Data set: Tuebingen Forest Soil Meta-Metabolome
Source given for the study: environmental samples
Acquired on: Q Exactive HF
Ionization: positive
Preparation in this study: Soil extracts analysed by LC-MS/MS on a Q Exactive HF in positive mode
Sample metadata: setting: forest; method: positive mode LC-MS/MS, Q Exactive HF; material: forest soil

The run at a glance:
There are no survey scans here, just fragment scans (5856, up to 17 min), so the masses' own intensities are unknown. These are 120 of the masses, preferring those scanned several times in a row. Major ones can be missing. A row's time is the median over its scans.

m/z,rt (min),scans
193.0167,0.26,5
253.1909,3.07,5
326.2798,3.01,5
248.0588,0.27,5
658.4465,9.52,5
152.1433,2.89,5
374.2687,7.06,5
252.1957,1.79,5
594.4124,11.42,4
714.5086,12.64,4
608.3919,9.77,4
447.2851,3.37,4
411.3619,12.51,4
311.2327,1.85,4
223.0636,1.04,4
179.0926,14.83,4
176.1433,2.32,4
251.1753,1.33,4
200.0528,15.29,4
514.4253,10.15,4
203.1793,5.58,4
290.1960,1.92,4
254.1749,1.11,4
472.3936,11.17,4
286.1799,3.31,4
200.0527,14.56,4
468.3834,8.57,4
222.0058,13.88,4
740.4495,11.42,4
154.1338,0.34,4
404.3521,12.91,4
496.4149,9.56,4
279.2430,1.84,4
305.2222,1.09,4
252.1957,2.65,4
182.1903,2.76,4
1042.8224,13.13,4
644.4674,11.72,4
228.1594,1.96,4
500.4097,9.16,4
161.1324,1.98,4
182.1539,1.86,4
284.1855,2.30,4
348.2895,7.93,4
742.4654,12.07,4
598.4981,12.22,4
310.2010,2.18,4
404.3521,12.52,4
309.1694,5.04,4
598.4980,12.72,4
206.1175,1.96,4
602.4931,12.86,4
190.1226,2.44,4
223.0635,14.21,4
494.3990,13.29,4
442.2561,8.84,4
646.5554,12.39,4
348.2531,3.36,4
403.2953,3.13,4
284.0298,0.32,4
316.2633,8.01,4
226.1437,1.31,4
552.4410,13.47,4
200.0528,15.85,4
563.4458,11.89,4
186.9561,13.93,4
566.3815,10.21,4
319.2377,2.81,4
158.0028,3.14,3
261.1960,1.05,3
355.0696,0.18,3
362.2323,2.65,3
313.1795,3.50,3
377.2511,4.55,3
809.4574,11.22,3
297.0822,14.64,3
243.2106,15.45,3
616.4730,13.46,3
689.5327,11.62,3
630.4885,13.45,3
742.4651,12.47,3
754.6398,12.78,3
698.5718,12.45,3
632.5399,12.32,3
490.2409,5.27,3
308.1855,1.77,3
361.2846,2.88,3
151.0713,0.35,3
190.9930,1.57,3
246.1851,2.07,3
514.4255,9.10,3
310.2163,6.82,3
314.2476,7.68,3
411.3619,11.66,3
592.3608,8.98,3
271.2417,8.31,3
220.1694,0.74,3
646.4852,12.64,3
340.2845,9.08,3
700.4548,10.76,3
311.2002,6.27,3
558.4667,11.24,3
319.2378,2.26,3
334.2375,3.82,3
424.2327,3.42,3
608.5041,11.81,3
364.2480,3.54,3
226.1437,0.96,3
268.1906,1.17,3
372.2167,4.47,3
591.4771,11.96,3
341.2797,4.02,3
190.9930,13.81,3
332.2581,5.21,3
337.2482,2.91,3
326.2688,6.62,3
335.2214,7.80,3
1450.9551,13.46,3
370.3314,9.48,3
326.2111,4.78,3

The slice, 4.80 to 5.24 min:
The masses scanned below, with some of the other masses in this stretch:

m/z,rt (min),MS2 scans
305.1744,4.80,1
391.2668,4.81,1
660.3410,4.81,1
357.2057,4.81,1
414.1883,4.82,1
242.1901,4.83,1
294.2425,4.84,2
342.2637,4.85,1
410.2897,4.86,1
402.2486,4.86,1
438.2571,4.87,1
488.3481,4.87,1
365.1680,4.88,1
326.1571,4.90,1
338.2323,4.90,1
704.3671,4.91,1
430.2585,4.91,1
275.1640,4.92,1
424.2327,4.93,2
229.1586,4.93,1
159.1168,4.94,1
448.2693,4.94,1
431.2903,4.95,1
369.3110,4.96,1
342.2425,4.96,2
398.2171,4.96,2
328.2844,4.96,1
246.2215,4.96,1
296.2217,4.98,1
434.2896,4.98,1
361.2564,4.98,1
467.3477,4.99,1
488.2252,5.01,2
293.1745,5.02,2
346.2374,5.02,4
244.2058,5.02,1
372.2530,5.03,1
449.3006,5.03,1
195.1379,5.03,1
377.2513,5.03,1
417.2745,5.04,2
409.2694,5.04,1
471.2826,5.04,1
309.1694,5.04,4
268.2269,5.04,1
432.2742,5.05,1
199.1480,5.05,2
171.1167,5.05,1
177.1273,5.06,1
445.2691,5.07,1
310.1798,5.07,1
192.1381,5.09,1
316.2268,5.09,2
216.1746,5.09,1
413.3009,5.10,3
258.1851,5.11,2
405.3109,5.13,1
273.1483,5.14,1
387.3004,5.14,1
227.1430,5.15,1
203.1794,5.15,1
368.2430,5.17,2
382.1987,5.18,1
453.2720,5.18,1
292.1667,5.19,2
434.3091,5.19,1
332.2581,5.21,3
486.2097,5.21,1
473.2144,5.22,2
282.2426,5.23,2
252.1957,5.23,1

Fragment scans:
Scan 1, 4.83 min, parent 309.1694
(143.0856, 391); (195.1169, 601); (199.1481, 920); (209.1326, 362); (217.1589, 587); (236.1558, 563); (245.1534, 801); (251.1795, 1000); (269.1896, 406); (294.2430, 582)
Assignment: Tentative composition C17H25O5+.
Peak formulas, by exact mass:
143.0856 C11H11+
195.1169 C15H15+
199.1481 C15H19+
209.1326 C16H17+
217.1589 C15H21O+ loss of C2H4O4
245.1534 C16H21O2+ loss of CH2O2 + H2O

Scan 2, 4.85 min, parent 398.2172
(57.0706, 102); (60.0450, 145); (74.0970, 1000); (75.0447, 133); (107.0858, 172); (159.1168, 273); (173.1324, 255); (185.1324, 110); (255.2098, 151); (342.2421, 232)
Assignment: Tentative composition C20H32NO7+.
Peak formulas, by exact mass:
57.0706 C4H9+
75.0447 C3H7O2+
107.0858 C8H11+

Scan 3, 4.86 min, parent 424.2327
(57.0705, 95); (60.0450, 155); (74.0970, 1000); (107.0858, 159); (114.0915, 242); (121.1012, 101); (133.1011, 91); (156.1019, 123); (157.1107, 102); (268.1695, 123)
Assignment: Tentative composition C22H34NO7+.
Peak formulas, by exact mass:
57.0705 C4H9+
107.0858 C8H11+
156.1019 C8H14NO2+

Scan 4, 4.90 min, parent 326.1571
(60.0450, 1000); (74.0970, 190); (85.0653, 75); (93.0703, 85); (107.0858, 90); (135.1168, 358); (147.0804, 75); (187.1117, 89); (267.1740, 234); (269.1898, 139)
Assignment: By mass alone: 107.0858 C8H11+, 93.0703 C7H9+, 85.0653 C5H9O+.

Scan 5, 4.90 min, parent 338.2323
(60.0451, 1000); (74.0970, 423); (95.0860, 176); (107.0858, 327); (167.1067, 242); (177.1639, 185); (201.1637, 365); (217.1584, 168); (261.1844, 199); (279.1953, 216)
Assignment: Tentative composition C19H32NO4+.
Peak formulas, by exact mass:
95.0860 C7H11+
107.0858 C8H11+
167.1067 C10H15O2+
177.1639 C13H21+
201.1637 C15H21+
217.1584 C15H21O+
261.1844 C17H25O2+ loss of C2H7NO2
279.1953 C17H27O3+ loss of C2H5NO

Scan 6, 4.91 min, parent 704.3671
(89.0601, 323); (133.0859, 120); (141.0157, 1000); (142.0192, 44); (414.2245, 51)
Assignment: By mass alone: 89.0601 C4H9O2+.

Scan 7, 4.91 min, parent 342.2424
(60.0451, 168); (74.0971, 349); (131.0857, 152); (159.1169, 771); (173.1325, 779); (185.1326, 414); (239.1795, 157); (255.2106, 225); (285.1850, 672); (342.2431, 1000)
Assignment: Ion C22H32NO2+, likely [M+H]+ of C22H31NO2; structure open. Likely class: Prenol lipids.
Peak formulas, by exact mass:
60.0451 C2H6NO+
74.0971 C4H12N+
239.1795 C18H23+
255.2106 C19H27+ loss of C3H5NO2
285.1850 C19H25O2+ loss of C3H7N
342.2431 C22H32NO2+ (precursor)
Structure candidates for C22H31NO2 [M+H]+, most likely first:
CC(=O)NC(=O)C1(C)CCCC2(C)c3ccc(C(C)C)cc3CCC12 (in silico): 0.12
other: 0.88

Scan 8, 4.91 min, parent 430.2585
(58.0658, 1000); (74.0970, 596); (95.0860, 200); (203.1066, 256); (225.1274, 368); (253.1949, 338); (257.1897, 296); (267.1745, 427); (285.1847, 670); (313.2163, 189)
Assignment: Tentative composition C25H36NO5+.
Peak formulas, by exact mass:
58.0658 C3H8N+
74.0970 C4H12N+
95.0860 C7H11+
203.1066 C13H15O2+
225.1274 C16H17O+
253.1949 C19H25+
257.1897 C18H25O+
267.1745 C19H23O+
285.1847 C19H25O2+
313.2163 C21H29O2+

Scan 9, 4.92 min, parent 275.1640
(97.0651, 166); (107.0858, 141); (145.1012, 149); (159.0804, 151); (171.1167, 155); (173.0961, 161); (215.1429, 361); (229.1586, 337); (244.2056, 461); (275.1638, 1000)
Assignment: Ion C17H23O3+, likely [M+H]+ of C17H22O3; structure open.
Peak formulas, by exact mass:
97.0651 C6H9O+
107.0858 C8H11+
159.0804 C11H11O+
173.0961 C12H13O+
215.1429 C15H19O+ loss of C2H4O2
229.1586 C16H21O+ loss of CH2O2
275.1638 C17H23O3+ (precursor)

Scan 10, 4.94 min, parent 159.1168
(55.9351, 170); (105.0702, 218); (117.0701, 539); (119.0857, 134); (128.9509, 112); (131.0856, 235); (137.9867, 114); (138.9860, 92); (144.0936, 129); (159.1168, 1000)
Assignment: The ion is C12H15+.
Peak formulas, by exact mass:
105.0702 C8H9+ loss of C4H6
117.0701 C9H9+ loss of C3H6
119.0857 C9H11+ loss of C3H4
144.0936 C11H12+•

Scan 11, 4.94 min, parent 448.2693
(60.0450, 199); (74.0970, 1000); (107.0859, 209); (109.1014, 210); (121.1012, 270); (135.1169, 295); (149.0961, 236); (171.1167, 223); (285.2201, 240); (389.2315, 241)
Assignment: Tentative composition C25H38NO6+. Another ion of the same compound would help confirm this.
Peak formulas, by exact mass:
60.0450 C2H6NO+
74.0970 C4H12N+
107.0859 C8H11+
109.1014 C8H13+
149.0961 C10H13O+
389.2315 C23H33O5+ loss of C2H5NO

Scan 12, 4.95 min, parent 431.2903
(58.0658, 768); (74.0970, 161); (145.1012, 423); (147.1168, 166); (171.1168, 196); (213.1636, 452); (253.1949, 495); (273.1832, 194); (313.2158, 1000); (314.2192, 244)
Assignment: Tentative composition C25H39N2O4+. Another ion of the same compound would help confirm this.
Peak formulas, by exact mass:
58.0658 C3H8N+
74.0970 C4H12N+
213.1636 C16H21+
253.1949 C19H25+
313.2158 C21H29O2+

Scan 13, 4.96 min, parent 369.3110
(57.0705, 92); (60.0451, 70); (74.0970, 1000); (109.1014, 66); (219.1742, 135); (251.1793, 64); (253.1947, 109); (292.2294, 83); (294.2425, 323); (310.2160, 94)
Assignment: Tentative composition C21H41N2O3+. Another ion of the same compound would help confirm this.
Peak formulas, by exact mass:
57.0705 C4H9+
60.0451 C2H6NO+
74.0970 C4H12N+
109.1014 C8H13+
294.2425 C18H32NO2+ loss of C3H9NO

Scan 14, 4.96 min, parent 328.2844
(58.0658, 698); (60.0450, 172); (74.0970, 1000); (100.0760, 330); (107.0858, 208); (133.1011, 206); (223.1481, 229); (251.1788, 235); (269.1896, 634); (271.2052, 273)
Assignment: Tentative composition C19H38NO3+.
Peak formulas, by exact mass:
58.0658 C3H8N+
60.0450 C2H6NO+
74.0970 C4H12N+
100.0760 C5H10NO+
107.0858 C8H11+

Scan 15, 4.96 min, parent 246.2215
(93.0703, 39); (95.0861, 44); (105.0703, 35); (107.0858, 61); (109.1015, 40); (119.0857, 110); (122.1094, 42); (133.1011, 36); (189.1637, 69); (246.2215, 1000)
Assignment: The ion is C17H28N+.
Peak formulas, by exact mass:
93.0703 C7H9+
95.0861 C7H11+
105.0703 C8H9+
107.0858 C8H11+
109.1015 C8H13+
119.0857 C9H11+
189.1637 C14H21+ loss of C3H7N
246.2215 C17H28N+ (precursor)

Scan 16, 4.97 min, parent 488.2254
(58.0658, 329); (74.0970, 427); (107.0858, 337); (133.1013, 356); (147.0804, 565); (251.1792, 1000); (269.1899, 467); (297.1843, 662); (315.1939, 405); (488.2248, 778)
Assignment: By mass alone: 147.0804 C10H11O+, 107.0858 C8H11+.

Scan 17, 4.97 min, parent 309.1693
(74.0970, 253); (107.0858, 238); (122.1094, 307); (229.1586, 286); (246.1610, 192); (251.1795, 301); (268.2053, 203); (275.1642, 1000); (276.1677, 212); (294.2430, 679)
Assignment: Tentative composition C17H25O5+.
Peak formulas, by exact mass:
107.0858 C8H11+
229.1586 C16H21O+ loss of CH4O4
246.1610 C16H22O2+•

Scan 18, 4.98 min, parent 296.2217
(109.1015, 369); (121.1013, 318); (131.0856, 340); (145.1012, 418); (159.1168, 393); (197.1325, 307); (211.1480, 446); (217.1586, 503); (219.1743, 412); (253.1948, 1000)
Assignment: The ion is C17H30NO3+. Another ion of the same compound would help confirm this.
Peak formulas, by exact mass:
109.1015 C8H13+
197.1325 C15H17+
211.1480 C16H19+
217.1586 C15H21O+
219.1743 C15H23O+ loss of C2H7NO2

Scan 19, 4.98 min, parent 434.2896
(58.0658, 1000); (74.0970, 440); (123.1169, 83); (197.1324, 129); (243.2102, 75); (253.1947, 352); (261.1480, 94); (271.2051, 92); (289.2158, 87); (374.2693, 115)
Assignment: Ion C25H40NO5+, likely [M+H]+ of C25H39NO5; structure open.
Peak formulas, by exact mass:
58.0658 C3H8N+
74.0970 C4H12N+
197.1324 C15H17+
243.2102 C18H27+
253.1947 C19H25+
261.1480 C16H21O3+
271.2051 C19H27O+
289.2158 C19H29O2+
374.2693 C23H36NO3+ loss of C2H4O2

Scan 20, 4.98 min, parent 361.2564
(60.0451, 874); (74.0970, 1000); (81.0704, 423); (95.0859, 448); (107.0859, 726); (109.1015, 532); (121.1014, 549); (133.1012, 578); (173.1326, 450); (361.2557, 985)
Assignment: The ion is C22H34NO3+. What was isolated is the M+1 isotope of that ion.

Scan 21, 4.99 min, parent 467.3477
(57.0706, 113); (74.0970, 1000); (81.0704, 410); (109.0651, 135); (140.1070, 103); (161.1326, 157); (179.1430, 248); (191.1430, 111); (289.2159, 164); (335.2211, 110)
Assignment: By mass alone: 140.1070 C8H14NO+, 109.0651 C7H9O+, 81.0704 C6H9+.

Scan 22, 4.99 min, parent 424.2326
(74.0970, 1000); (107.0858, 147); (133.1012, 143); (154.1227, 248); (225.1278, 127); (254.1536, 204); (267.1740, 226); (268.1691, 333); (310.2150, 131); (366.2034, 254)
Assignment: Tentative composition C22H34NO7+.
Peak formulas, by exact mass:
107.0858 C8H11+
154.1227 C9H16NO+
225.1278 C16H17O+
267.1740 C19H23O+
310.2150 C18H30O4+•
366.2034 C20H30O6+•

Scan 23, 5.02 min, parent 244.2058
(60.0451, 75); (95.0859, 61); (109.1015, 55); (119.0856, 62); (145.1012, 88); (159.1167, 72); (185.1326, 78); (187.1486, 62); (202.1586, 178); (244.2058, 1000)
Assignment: Tentative composition C17H26N+.
Peak formulas, by exact mass:
95.0859 C7H11+
109.1015 C8H13+
119.0856 C9H11+
187.1486 C14H19+ loss of C3H7N
202.1586 C14H20N+ loss of C3H6
244.2058 C17H26N+ (precursor)
Structure candidates for C17H25N [M+H]+, most likely first:
CC(C=CC1=C(C)C=CCC1(C)C)=CC=CCN: 0.05
CC(C=CC1=CCCCC1)=CC=CC(C)=CCN: 0.05
other: 0.90

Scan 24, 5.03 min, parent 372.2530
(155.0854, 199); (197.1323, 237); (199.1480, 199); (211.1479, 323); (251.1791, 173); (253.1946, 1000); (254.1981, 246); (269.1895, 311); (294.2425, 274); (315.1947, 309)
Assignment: The ion is C23H34NO3+. Another ion of the same compound would help confirm this.
Peak formulas, by exact mass:
155.0854 C12H11+
197.1323 C15H17+
199.1480 C15H19+
211.1479 C16H19+
251.1791 C19H23+
253.1946 C19H25+
269.1895 C19H25O+

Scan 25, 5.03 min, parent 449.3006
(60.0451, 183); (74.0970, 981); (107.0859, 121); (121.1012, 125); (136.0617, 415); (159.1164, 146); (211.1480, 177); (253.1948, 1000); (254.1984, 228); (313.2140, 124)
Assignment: The ion is C25H41N2O5+. Another ion of the same compound would help confirm this.
Peak formulas, by exact mass:
60.0451 C2H6NO+
74.0970 C4H12N+
107.0859 C8H11+
211.1480 C16H19+
253.1948 C19H25+

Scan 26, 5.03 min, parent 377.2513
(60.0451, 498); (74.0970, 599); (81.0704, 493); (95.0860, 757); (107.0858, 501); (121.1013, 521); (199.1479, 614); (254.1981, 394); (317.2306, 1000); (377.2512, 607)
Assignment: The ion is C22H34NO4+. What was isolated is the M+1 isotope of that ion.

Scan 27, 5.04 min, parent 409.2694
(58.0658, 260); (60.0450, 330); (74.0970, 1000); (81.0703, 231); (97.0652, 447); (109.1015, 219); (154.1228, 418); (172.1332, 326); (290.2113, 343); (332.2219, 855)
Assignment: Tentative composition C22H37N2O5+. Another ion of the same compound would help confirm this.
Peak formulas, by exact mass:
58.0658 C3H8N+
60.0450 C2H6NO+
74.0970 C4H12N+
81.0703 C6H9+
97.0652 C6H9O+
109.1015 C8H13+
154.1228 C9H16NO+
172.1332 C9H18NO2+
290.2113 C18H28NO2+
332.2219 C20H30NO3+ loss of C2H7NO2

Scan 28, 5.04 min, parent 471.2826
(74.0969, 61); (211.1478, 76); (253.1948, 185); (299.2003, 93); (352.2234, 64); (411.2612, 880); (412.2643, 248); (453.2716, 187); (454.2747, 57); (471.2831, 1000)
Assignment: Ranked ion formulas (unconfirmed): C25H40N2NaO5+ 0.48. Neutral losses: H2O to 453.2716, C2H4O2 to 411.2612. By mass alone: 74.0969 C4H12N+.

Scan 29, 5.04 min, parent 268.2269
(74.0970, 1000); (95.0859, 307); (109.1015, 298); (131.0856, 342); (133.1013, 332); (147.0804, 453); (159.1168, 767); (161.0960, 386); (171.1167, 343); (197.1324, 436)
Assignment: Tentative composition C16H30NO2+.
Peak formulas, by exact mass:
95.0859 C7H11+
109.1015 C8H13+
147.0804 C10H11O+

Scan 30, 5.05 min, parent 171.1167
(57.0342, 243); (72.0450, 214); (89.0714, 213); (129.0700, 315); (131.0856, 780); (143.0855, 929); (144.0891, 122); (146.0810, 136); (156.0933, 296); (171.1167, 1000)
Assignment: The ion is C13H15+.
Peak formulas, by exact mass:
129.0700 C10H9+ loss of C3H6
143.0855 C11H11+ loss of C2H4
156.0933 C12H12+•

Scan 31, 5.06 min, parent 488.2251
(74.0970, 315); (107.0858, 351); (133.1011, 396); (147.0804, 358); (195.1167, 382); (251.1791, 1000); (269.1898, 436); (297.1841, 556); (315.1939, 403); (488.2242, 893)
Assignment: By mass alone: 107.0858 C8H11+, 74.0970 C4H12N+.

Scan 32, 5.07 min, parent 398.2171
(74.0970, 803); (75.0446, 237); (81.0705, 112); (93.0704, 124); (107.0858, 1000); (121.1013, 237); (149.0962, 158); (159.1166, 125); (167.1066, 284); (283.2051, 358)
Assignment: The ion is C20H32NO7+.
Peak formulas, by exact mass:
75.0446 C3H7O2+
81.0705 C6H9+
93.0704 C7H9+
107.0858 C8H11+
149.0962 C10H13O+
167.1066 C10H15O2+

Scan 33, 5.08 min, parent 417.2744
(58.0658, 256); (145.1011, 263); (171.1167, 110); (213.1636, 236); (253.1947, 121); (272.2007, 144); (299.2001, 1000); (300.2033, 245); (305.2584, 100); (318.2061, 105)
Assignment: The ion is C24H37N2O4+. Another ion of the same compound would help confirm this.
Peak formulas, by exact mass:
58.0658 C3H8N+
213.1636 C16H21+
253.1947 C19H25+
272.2007 C18H26NO+
299.2001 C20H27O2+
305.2584 C19H33N2O+
318.2061 C19H28NO3+ loss of C5H9NO

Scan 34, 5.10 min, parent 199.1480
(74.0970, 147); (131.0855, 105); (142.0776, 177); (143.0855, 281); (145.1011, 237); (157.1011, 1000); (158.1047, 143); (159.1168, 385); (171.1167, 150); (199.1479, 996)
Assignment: The ion is C15H19+. May be an in-source fragment.
Peak formulas, by exact mass:
142.0776 C11H10+•
143.0855 C11H11+ loss of C4H8
199.1479 C15H19+ (precursor)

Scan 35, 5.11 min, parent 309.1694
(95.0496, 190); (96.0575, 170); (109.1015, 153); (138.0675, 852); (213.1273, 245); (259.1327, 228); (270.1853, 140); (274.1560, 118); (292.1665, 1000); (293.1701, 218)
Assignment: Ion C17H25O5+, likely [M+H]+ of C17H24O5; structure open.
Peak formulas, by exact mass:
95.0496 C6H7O+
109.1015 C8H13+
138.0675 C8H10O2+•
213.1273 C15H17O+
259.1327 C16H19O3+
274.1560 C17H22O3+•
292.1665 C17H24O4+•

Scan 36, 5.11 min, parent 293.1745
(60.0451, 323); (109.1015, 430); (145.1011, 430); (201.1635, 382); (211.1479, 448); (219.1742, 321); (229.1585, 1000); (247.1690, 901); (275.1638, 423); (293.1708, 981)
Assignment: Neutral losses: H2O to 275.1638, CH2O2 to 247.1690, CH2O2 + H2O to 229.1585, C2H2O3 to 219.1742. By mass alone: 109.1015 C8H13+.

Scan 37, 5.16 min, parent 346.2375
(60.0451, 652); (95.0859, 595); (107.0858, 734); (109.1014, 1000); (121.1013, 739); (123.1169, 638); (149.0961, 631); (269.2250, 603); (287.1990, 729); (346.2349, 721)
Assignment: The ion is C21H32NO3+.
Peak formulas, by exact mass:
60.0451 C2H6NO+
95.0859 C7H11+
107.0858 C8H11+
109.1014 C8H13+
149.0961 C10H13O+
346.2349 C21H32NO3+ (precursor)

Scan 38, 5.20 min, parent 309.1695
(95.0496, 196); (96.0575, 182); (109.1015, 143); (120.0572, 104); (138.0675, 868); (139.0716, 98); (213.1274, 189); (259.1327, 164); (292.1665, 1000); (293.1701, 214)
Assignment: Ion C17H25O5+, likely [M+H]+ of C17H24O5; structure open.
Peak formulas, by exact mass:
95.0496 C6H7O+
109.1015 C8H13+
120.0572 C8H8O+•
138.0675 C8H10O2+•
213.1274 C15H17O+
259.1327 C16H19O3+
292.1665 C17H24O4+•

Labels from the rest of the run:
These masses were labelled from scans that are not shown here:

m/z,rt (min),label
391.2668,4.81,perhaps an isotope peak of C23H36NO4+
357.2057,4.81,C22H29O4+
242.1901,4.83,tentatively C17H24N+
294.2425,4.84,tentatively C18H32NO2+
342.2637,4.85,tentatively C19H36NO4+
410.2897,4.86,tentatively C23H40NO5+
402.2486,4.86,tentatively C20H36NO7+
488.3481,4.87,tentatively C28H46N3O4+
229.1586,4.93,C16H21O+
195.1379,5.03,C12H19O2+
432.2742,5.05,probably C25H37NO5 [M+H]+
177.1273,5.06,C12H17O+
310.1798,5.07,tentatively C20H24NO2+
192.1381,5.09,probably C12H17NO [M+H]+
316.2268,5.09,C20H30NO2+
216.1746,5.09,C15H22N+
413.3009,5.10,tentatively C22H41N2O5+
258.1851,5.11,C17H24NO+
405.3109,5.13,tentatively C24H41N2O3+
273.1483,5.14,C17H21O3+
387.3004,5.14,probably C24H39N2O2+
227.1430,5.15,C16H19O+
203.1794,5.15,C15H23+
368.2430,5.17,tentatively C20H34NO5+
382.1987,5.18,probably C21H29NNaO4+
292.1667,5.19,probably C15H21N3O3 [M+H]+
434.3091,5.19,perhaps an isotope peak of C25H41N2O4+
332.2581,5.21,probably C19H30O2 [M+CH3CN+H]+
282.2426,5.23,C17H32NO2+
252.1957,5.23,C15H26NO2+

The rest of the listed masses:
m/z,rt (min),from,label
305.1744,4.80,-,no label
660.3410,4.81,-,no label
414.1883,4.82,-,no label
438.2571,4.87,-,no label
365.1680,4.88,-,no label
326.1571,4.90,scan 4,no label
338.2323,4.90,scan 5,tentatively C19H32NO4+
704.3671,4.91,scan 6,no label
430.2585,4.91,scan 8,tentatively C25H36NO5+
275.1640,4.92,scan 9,probably C17H22O3 [M+H]+
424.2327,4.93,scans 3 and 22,tentatively C22H34NO7+
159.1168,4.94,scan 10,C12H15+
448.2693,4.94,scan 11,tentatively C25H38NO6+
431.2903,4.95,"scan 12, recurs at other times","tentatively C25H39N2O4+ (perhaps background, or a peak's tail)"
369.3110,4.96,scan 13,tentatively C21H41N2O3+
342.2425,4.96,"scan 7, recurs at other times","probably C22H31NO2 [M+H]+ (perhaps background, or a peak's tail)"
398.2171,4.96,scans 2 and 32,tentatively C20H32NO7+
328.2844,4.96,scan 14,tentatively C19H38NO3+
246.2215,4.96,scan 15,C17H28N+
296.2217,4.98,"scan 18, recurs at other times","probably C17H30NO3+ (perhaps background, or a peak's tail)"
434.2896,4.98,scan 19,probably C25H39NO5 [M+H]+
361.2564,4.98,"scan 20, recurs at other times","perhaps an isotope peak of C22H34NO3+ (perhaps background, or a peak's tail)"
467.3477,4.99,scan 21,no label
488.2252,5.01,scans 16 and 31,no label
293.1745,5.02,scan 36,no label
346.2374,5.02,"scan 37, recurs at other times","C21H32NO3+ (perhaps background, or a peak's tail)"
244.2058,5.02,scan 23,tentatively C17H26N+
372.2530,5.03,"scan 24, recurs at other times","probably C23H34NO3+ (perhaps background, or a peak's tail)"
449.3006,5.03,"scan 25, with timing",probably [M+NH4]+ of the molecule that gives 432.2742 (C25H37NO5)
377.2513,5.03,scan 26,perhaps an isotope peak of C22H34NO4+
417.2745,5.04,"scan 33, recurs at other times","probably C24H37N2O4+ (perhaps background, or a peak's tail)"
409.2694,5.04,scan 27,tentatively C22H37N2O5+
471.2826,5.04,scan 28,no label
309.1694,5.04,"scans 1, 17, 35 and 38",probably C17H24O5 [M+H]+
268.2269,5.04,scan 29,tentatively C16H30NO2+
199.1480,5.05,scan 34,C15H19+
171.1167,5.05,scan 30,C13H15+
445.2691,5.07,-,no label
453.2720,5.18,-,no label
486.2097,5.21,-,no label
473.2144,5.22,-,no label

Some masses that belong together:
- At 5.05 min, 2 masses probably come from one molecule, C25H37NO5: 432.2742 [M+H]+ and 449.3006 [M+NH4]+.